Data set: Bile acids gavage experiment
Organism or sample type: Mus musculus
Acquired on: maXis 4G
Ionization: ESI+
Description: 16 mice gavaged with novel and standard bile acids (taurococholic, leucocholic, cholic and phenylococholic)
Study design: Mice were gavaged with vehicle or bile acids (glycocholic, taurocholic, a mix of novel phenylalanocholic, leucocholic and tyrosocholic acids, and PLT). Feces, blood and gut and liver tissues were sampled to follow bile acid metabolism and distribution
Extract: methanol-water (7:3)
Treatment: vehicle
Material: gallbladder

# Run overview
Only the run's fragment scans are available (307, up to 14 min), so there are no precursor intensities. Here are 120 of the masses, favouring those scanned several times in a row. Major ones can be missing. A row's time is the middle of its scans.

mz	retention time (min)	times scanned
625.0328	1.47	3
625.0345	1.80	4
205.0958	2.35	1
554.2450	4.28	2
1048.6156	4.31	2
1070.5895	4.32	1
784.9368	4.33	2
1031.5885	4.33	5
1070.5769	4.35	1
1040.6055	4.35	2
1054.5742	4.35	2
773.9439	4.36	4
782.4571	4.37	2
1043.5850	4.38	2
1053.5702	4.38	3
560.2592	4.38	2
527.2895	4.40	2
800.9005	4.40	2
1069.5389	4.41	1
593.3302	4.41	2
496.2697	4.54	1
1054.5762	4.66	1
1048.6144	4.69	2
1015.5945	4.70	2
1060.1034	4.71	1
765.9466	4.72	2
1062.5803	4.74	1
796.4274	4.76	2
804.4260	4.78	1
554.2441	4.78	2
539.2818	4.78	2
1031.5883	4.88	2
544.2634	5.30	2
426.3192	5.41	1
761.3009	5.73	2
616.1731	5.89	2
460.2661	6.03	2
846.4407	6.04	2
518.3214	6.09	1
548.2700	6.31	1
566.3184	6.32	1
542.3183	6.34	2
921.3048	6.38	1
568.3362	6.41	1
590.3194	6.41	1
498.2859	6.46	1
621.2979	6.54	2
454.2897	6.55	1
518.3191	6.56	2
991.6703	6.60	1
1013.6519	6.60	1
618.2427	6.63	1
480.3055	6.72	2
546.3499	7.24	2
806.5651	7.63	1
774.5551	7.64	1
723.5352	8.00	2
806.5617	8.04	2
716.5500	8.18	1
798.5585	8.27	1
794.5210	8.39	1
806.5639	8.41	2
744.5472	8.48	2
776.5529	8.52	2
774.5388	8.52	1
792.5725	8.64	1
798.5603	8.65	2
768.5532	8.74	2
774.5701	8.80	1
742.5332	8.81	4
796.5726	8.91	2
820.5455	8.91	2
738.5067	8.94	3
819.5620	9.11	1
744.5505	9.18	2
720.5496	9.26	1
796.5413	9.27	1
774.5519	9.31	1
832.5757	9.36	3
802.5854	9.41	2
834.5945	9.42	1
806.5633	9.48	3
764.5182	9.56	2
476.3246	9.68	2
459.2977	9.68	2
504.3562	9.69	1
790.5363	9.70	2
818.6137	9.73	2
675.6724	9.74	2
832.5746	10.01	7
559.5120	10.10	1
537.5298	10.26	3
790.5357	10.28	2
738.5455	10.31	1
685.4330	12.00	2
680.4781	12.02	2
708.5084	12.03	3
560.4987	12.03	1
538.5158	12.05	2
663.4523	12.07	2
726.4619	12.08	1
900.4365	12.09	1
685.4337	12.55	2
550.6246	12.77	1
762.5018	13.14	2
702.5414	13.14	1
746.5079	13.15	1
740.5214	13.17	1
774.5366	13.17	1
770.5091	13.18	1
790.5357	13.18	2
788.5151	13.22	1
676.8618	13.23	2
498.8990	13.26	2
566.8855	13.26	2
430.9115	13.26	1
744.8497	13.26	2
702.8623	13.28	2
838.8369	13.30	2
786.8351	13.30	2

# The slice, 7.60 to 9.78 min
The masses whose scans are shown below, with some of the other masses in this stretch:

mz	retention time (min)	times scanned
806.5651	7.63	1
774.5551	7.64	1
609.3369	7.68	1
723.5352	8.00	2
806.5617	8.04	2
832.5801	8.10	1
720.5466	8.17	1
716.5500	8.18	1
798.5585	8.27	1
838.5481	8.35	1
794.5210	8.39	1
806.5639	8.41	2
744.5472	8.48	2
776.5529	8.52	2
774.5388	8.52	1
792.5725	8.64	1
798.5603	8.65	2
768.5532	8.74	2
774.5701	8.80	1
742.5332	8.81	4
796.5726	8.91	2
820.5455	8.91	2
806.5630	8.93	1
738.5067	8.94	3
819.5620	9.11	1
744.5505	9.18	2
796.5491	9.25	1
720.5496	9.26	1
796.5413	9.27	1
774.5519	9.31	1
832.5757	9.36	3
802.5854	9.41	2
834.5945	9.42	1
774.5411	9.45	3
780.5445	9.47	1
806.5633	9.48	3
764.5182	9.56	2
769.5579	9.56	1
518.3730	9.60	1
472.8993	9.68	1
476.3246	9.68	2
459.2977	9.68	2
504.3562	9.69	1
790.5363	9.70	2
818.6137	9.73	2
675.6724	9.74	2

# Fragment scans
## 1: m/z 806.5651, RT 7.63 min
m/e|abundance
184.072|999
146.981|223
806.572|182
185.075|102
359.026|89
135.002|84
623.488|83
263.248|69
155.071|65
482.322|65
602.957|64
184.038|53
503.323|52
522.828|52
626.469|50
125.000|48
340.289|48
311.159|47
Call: Lipid PC 38:6 (C46H80NO8P, [M+H]+); chains and positions are not fixed. Confidence 1.00.
Fragment ions: m/z 125.000 C2H6O4P+; m/z 184.038 C4H11NO5P+; m/z 482.322 C23H49NO7P+; m/z 626.469 C39H65NO3P+; m/z 806.572 C46H81NO8P+ precursor

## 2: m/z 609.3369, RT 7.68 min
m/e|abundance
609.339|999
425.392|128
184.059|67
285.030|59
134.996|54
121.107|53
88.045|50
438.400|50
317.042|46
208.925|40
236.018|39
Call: Best ion formula, uncertain: C34H50NaO8+. Another ion of the same compound would help confirm this.

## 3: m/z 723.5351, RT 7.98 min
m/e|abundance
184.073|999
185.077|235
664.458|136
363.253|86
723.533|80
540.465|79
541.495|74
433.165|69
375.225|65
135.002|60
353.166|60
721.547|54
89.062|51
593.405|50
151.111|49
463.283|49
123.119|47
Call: Best ion formula, uncertain: C39H77N2NaO6P+. Another ion of the same compound would help confirm this. Confidence 0.64.
Fragment ions: m/z 151.111 C10H15O+; m/z 593.405 C31H59N2NaO5P+; m/z 723.533 C39H77N2NaO6P+ precursor

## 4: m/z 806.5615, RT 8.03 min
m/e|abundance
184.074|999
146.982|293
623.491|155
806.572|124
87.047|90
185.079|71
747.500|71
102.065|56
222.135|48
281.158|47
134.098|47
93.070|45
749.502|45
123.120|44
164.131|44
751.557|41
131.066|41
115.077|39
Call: Likely formula C46H80NO8P ([M+H]+, ion C46H81NO8P+). Confidence 0.76. Likely class: Glycerophospholipids.
Fragment ions: m/z 93.070 C7H9+; m/z 806.572 C46H81NO8P+ precursor

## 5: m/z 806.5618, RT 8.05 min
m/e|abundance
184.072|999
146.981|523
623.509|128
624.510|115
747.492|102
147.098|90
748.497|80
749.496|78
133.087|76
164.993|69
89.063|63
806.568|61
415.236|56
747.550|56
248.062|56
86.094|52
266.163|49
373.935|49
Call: Likely formula C46H80NO8P ([M+H]+, ion C46H81NO8P+). Confidence 0.90. Likely class: Glycerophospholipids.
Fragment ions: m/z 747.492 C43H72O8P+ loss of C3H9N; m/z 806.568 C46H81NO8P+ precursor

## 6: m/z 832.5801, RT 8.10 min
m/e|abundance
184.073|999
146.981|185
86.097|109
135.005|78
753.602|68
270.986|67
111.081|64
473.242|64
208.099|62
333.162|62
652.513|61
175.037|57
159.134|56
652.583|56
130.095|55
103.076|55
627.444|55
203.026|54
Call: Likely formula C48H82NO8P ([M+H]+, ion C48H83NO8P+). Confidence 1.00. Likely class: Glycerophospholipids.
Fragment ions: m/z 103.076 C5H11O2+; m/z 111.081 C7H11O+; m/z 175.037 C3H12O6P+; m/z 473.242 C27H38O5P+

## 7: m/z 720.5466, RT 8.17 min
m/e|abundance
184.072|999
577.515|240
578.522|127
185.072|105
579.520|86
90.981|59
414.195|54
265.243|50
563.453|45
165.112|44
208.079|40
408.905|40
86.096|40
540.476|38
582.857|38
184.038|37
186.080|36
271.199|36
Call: Composition C39H79NO8P+; not identified further. Confidence 1.00. Likely class: Glycerophospholipids.
Fragment ions: m/z 165.112 C7H17O4+; m/z 577.515 C37H69O4+

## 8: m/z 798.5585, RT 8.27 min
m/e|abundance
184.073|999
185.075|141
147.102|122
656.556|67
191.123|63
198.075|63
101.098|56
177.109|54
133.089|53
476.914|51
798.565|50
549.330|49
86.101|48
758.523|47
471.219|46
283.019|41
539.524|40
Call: Probably PC 36:4;O, C44H80NO9P, as [M+H]+. Confidence 0.89.
Fragment ions: m/z 147.102 C7H15O3+; m/z 198.075 C9H12NO4+; m/z 798.565 C44H81NO9P+ precursor

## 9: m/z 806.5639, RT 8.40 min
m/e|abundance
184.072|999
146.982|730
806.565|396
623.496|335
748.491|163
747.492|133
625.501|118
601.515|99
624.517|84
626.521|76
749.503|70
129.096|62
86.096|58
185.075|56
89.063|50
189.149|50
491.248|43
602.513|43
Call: Likely formula C46H80NO8P ([M+H]+, ion C46H81NO8P+). Confidence 0.90. Likely class: Glycerophospholipids.
Fragment ions: m/z 86.096 C5H12N+; m/z 189.149 C10H21O3+; m/z 602.513 C38H68NO4+; m/z 747.492 C43H72O8P+ loss of C3H9N; m/z 748.491 C42H71NO8P+ loss of C4H10; m/z 806.565 C46H81NO8P+ precursor

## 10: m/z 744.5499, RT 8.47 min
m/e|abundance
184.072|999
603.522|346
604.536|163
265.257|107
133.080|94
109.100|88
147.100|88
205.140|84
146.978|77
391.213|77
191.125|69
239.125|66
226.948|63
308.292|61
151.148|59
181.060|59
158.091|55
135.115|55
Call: Composition C41H79NO8P+; not identified further. A better scan would help confirm this.

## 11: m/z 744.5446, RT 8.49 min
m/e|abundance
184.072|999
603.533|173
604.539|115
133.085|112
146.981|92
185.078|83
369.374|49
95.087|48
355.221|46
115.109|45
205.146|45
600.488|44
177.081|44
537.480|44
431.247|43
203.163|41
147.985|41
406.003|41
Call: Best ion formula, uncertain: C41H79NO8P+. Confidence 0.89. Likely class: Glycerophospholipids. A better scan would help confirm this.
Fragment ions: m/z 369.374 C24H49O2+; m/z 603.533 C39H71O4+; m/z 604.539 C35H75NO4P+

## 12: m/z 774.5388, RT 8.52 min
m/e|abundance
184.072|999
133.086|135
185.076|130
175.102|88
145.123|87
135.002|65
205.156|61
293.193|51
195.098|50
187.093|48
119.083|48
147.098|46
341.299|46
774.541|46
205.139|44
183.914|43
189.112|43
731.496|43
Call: Composition C45H77NO7P+; not identified further. A better scan would help confirm this.

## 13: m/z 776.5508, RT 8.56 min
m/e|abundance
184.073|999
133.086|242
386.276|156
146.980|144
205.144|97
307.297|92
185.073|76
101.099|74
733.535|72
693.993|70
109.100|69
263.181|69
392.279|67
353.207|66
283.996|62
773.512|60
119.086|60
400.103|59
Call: Best ion formula, uncertain: C45H79NO7P+. A better scan would help confirm this. Confidence 0.70.
Fragment ions: m/z 109.100 C8H13+; m/z 205.144 C10H21O4+; m/z 283.996 C10H7NO7P+; m/z 353.207 C16H34O6P+; m/z 392.279 C23H38NO4+

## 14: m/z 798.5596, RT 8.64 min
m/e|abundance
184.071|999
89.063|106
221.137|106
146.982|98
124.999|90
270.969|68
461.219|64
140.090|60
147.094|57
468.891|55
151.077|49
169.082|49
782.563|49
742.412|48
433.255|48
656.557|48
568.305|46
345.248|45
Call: Composition C44H81NO9P+; not identified further.

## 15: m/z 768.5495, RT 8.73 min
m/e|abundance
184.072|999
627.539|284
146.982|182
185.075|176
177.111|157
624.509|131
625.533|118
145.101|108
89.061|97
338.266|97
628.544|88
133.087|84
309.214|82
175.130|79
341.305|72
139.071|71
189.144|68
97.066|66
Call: Likely formula C43H78NO8P ([M+H]+, ion C43H79NO8P+). Confidence 0.83. Likely class: Glycerophospholipids.
Fragment ions: m/z 145.101 C11H13+; m/z 341.305 C21H41O3+; m/z 624.509 C37H71NO4P+; m/z 625.533 C38H74O4P+

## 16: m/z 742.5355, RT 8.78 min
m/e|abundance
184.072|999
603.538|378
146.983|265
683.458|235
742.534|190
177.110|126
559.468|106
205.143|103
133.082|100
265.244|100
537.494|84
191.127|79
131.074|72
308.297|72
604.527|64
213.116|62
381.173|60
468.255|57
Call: Composition C41H77NO8P+; not identified further. A better scan would help confirm this. Confidence 0.95.
Fragment ions: m/z 146.983 C4H4O4P+; m/z 191.127 C9H19O4+; m/z 205.143 C10H21O4+; m/z 559.468 C36H63O4+; m/z 742.534 C41H77NO8P+ precursor

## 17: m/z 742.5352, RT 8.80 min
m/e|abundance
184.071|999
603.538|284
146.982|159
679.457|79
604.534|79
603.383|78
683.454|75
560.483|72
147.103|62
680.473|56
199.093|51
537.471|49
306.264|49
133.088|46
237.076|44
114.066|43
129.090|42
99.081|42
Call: Composition C41H77NO8P+; not identified further. A better scan would help confirm this.

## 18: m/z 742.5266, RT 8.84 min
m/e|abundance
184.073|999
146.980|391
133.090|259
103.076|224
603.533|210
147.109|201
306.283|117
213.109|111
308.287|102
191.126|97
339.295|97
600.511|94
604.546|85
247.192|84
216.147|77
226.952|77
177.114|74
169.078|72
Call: Best ion formula, uncertain: C39H78NNaO8P+. A better scan would help confirm this. Confidence 0.59.
Fragment ions: m/z 103.076 C5H11O2+; m/z 213.109 C9H18NaO4+; m/z 603.533 C37H72NaO4+

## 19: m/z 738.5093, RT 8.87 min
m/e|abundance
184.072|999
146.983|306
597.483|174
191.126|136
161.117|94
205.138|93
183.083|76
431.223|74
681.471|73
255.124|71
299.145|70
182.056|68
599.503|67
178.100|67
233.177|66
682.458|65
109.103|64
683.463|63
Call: Low-mass fragments fit 161.117 C8H17O3+. No formula scored well. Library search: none.

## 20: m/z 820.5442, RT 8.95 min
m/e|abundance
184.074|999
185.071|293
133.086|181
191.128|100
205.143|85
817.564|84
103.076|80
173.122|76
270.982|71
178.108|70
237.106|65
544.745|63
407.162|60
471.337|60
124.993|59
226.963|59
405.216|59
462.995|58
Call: Best ion formula, uncertain: C46H79NO9P+.

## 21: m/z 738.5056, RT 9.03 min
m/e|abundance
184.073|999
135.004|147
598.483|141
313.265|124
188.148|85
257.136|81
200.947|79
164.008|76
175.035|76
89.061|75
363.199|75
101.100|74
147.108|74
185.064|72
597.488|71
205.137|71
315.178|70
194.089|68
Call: Level 4: C41H73NO8P+.
Fragment ions: m/z 597.488 C39H65O4+

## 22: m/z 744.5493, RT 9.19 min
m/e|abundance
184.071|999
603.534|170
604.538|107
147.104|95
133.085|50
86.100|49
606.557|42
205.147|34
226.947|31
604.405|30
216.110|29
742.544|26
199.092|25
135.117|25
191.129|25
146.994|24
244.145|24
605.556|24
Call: Composition C41H79NO8P+; not identified further.

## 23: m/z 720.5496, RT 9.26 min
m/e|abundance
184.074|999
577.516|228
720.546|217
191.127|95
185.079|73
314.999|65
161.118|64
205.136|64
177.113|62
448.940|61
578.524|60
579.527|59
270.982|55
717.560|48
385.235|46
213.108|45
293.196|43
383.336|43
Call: Composition C39H79NO8P+; not identified further. Confidence 1.00. Likely class: Glycerophospholipids.
Fragment ions: m/z 161.118 C8H17O3+; m/z 191.127 C9H19O4+; m/z 577.516 C37H69O4+; m/z 578.524 C33H73NO4P+; m/z 720.546 C39H79NO8P+ precursor

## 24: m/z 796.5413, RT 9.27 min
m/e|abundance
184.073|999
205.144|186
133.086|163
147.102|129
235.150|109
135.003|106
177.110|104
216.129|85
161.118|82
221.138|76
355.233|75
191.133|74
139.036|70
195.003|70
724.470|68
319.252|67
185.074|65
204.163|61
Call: Best ion formula, uncertain: C44H79NO9P+. Confidence 0.67.
Fragment ions: m/z 147.102 C7H15O3+; m/z 205.144 C10H21O4+

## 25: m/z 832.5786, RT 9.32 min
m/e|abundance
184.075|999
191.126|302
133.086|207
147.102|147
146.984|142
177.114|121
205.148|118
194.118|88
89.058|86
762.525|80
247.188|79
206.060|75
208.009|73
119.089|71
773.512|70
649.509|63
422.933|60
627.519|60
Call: Likely formula C48H82NO8P ([M+H]+, ion C48H83NO8P+). Confidence 0.79. Likely class: Glycerophospholipids.
Fragment ions: m/z 146.984 C4H4O4P+; m/z 147.102 C7H15O3+; m/z 194.118 C11H16NO2+; m/z 206.060 C14H8NO+; m/z 762.525 C47H73NO5P+; m/z 773.512 C45H74O8P+ loss of C3H9N

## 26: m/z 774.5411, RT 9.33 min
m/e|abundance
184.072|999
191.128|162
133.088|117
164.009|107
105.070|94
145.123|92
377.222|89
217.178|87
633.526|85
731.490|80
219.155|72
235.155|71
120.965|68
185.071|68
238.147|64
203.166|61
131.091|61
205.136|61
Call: Best ion formula, uncertain: C45H77NO7P+. A better scan would help confirm this. Confidence 0.58.
Fragment ions: m/z 105.070 C8H9+; m/z 145.123 C8H17O2+; m/z 191.128 C9H19O4+; m/z 377.222 C22H34O3P+; m/z 633.526 C43H69O3+

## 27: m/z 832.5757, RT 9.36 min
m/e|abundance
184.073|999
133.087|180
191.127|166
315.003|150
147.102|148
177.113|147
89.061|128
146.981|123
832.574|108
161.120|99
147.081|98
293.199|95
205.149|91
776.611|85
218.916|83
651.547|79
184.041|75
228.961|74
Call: Likely formula C48H82NO8P ([M+H]+, ion C48H83NO8P+). Confidence 0.77. Likely class: Glycerophospholipids. A better scan would help confirm this.
Fragment ions: m/z 147.081 C10H11O+; m/z 147.102 C7H15O3+; m/z 191.127 C9H19O4+; m/z 832.574 C48H83NO8P+ precursor

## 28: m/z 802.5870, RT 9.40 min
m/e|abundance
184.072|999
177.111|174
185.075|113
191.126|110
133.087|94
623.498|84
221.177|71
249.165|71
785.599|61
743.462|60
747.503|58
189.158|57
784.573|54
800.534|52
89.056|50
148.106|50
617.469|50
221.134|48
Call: A weak lead: PC 36:2;O, C44H84NO9P, [M+H]+. A better scan would help confirm this. Confidence 0.64.

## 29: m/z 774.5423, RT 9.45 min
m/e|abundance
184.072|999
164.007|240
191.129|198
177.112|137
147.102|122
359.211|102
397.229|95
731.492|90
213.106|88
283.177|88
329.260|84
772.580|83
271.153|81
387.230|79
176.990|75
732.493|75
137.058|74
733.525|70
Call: Best ion formula, uncertain: C45H77NO7P+. A better scan would help confirm this. Confidence 0.68.
Fragment ions: m/z 147.102 C7H15O3+; m/z 191.129 C9H19O4+; m/z 359.211 C21H29NO4+•; m/z 732.493 C42H71NO7P+ loss of C3H6

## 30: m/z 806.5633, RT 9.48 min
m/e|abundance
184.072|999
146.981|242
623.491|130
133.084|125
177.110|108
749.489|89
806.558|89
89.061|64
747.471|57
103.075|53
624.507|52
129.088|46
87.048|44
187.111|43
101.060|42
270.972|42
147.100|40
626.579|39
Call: Likely formula C46H80NO8P ([M+H]+, ion C46H81NO8P+). Confidence 0.96. Likely class: Glycerophospholipids.
Fragment ions: m/z 101.060 C5H9O2+; m/z 103.075 C5H11O2+; m/z 187.111 C13H15O+

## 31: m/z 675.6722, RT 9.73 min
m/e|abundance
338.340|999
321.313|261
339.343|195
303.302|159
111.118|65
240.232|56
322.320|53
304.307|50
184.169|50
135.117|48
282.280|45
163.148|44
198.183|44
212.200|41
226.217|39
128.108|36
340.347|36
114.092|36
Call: Composition C44H87N2O2+; not identified further. Confidence 1.00.
Fragment ions: m/z 111.118 C8H15+; m/z 135.117 C10H15+; m/z 163.148 C12H19+; m/z 184.169 C11H22NO+; m/z 212.200 C13H26NO+; m/z 240.232 C15H30NO+; m/z 282.280 C18H36NO+; m/z 303.302 C17H39N2O2+; m/z 338.340 C22H44NO+

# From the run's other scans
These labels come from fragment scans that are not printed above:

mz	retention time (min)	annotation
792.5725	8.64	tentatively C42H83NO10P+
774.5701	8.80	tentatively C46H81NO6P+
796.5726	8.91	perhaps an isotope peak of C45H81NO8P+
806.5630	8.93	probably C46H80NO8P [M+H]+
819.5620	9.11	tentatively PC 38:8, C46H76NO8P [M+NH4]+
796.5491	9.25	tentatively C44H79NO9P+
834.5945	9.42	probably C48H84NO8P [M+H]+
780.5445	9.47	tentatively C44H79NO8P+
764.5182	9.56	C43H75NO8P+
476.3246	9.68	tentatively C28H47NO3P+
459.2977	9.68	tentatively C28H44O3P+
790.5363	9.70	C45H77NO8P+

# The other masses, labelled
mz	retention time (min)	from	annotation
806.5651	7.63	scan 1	PC 38:6, C46H80NO8P [M+H]+
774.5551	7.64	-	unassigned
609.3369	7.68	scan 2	tentatively C34H50NaO8+
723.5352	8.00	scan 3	tentatively C39H77N2NaO6P+
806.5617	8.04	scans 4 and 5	probably C46H80NO8P [M+H]+
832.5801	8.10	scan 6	probably C48H82NO8P [M+H]+
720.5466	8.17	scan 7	C39H79NO8P+
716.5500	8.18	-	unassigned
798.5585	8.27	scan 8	likely PC 36:4;O, C44H80NO9P [M+H]+
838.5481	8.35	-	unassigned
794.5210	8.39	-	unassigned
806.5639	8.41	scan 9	probably C46H80NO8P [M+H]+
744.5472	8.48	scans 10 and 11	probably C41H79NO8P+
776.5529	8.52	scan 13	tentatively C45H79NO7P+
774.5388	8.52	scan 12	probably C45H77NO7P+
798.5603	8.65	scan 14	probably C44H81NO9P+
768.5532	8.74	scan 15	probably C43H78NO8P [M+H]+
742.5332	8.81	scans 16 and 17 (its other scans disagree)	probably C41H77NO8P+
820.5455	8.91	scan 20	tentatively C46H79NO9P+
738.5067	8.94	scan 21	C41H73NO8P+
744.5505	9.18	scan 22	probably C41H79NO8P+
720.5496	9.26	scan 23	C39H79NO8P+
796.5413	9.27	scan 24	tentatively C44H79NO9P+
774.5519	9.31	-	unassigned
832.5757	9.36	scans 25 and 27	probably C48H82NO8P [M+H]+
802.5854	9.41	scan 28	tentatively PC 36:2;O, C44H84NO9P [M+H]+
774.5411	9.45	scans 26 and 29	tentatively C45H77NO7P+
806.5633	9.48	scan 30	probably C46H80NO8P [M+H]+
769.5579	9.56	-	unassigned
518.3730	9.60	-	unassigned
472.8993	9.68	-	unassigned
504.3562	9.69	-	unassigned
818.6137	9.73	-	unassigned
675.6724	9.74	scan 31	C44H87N2O2+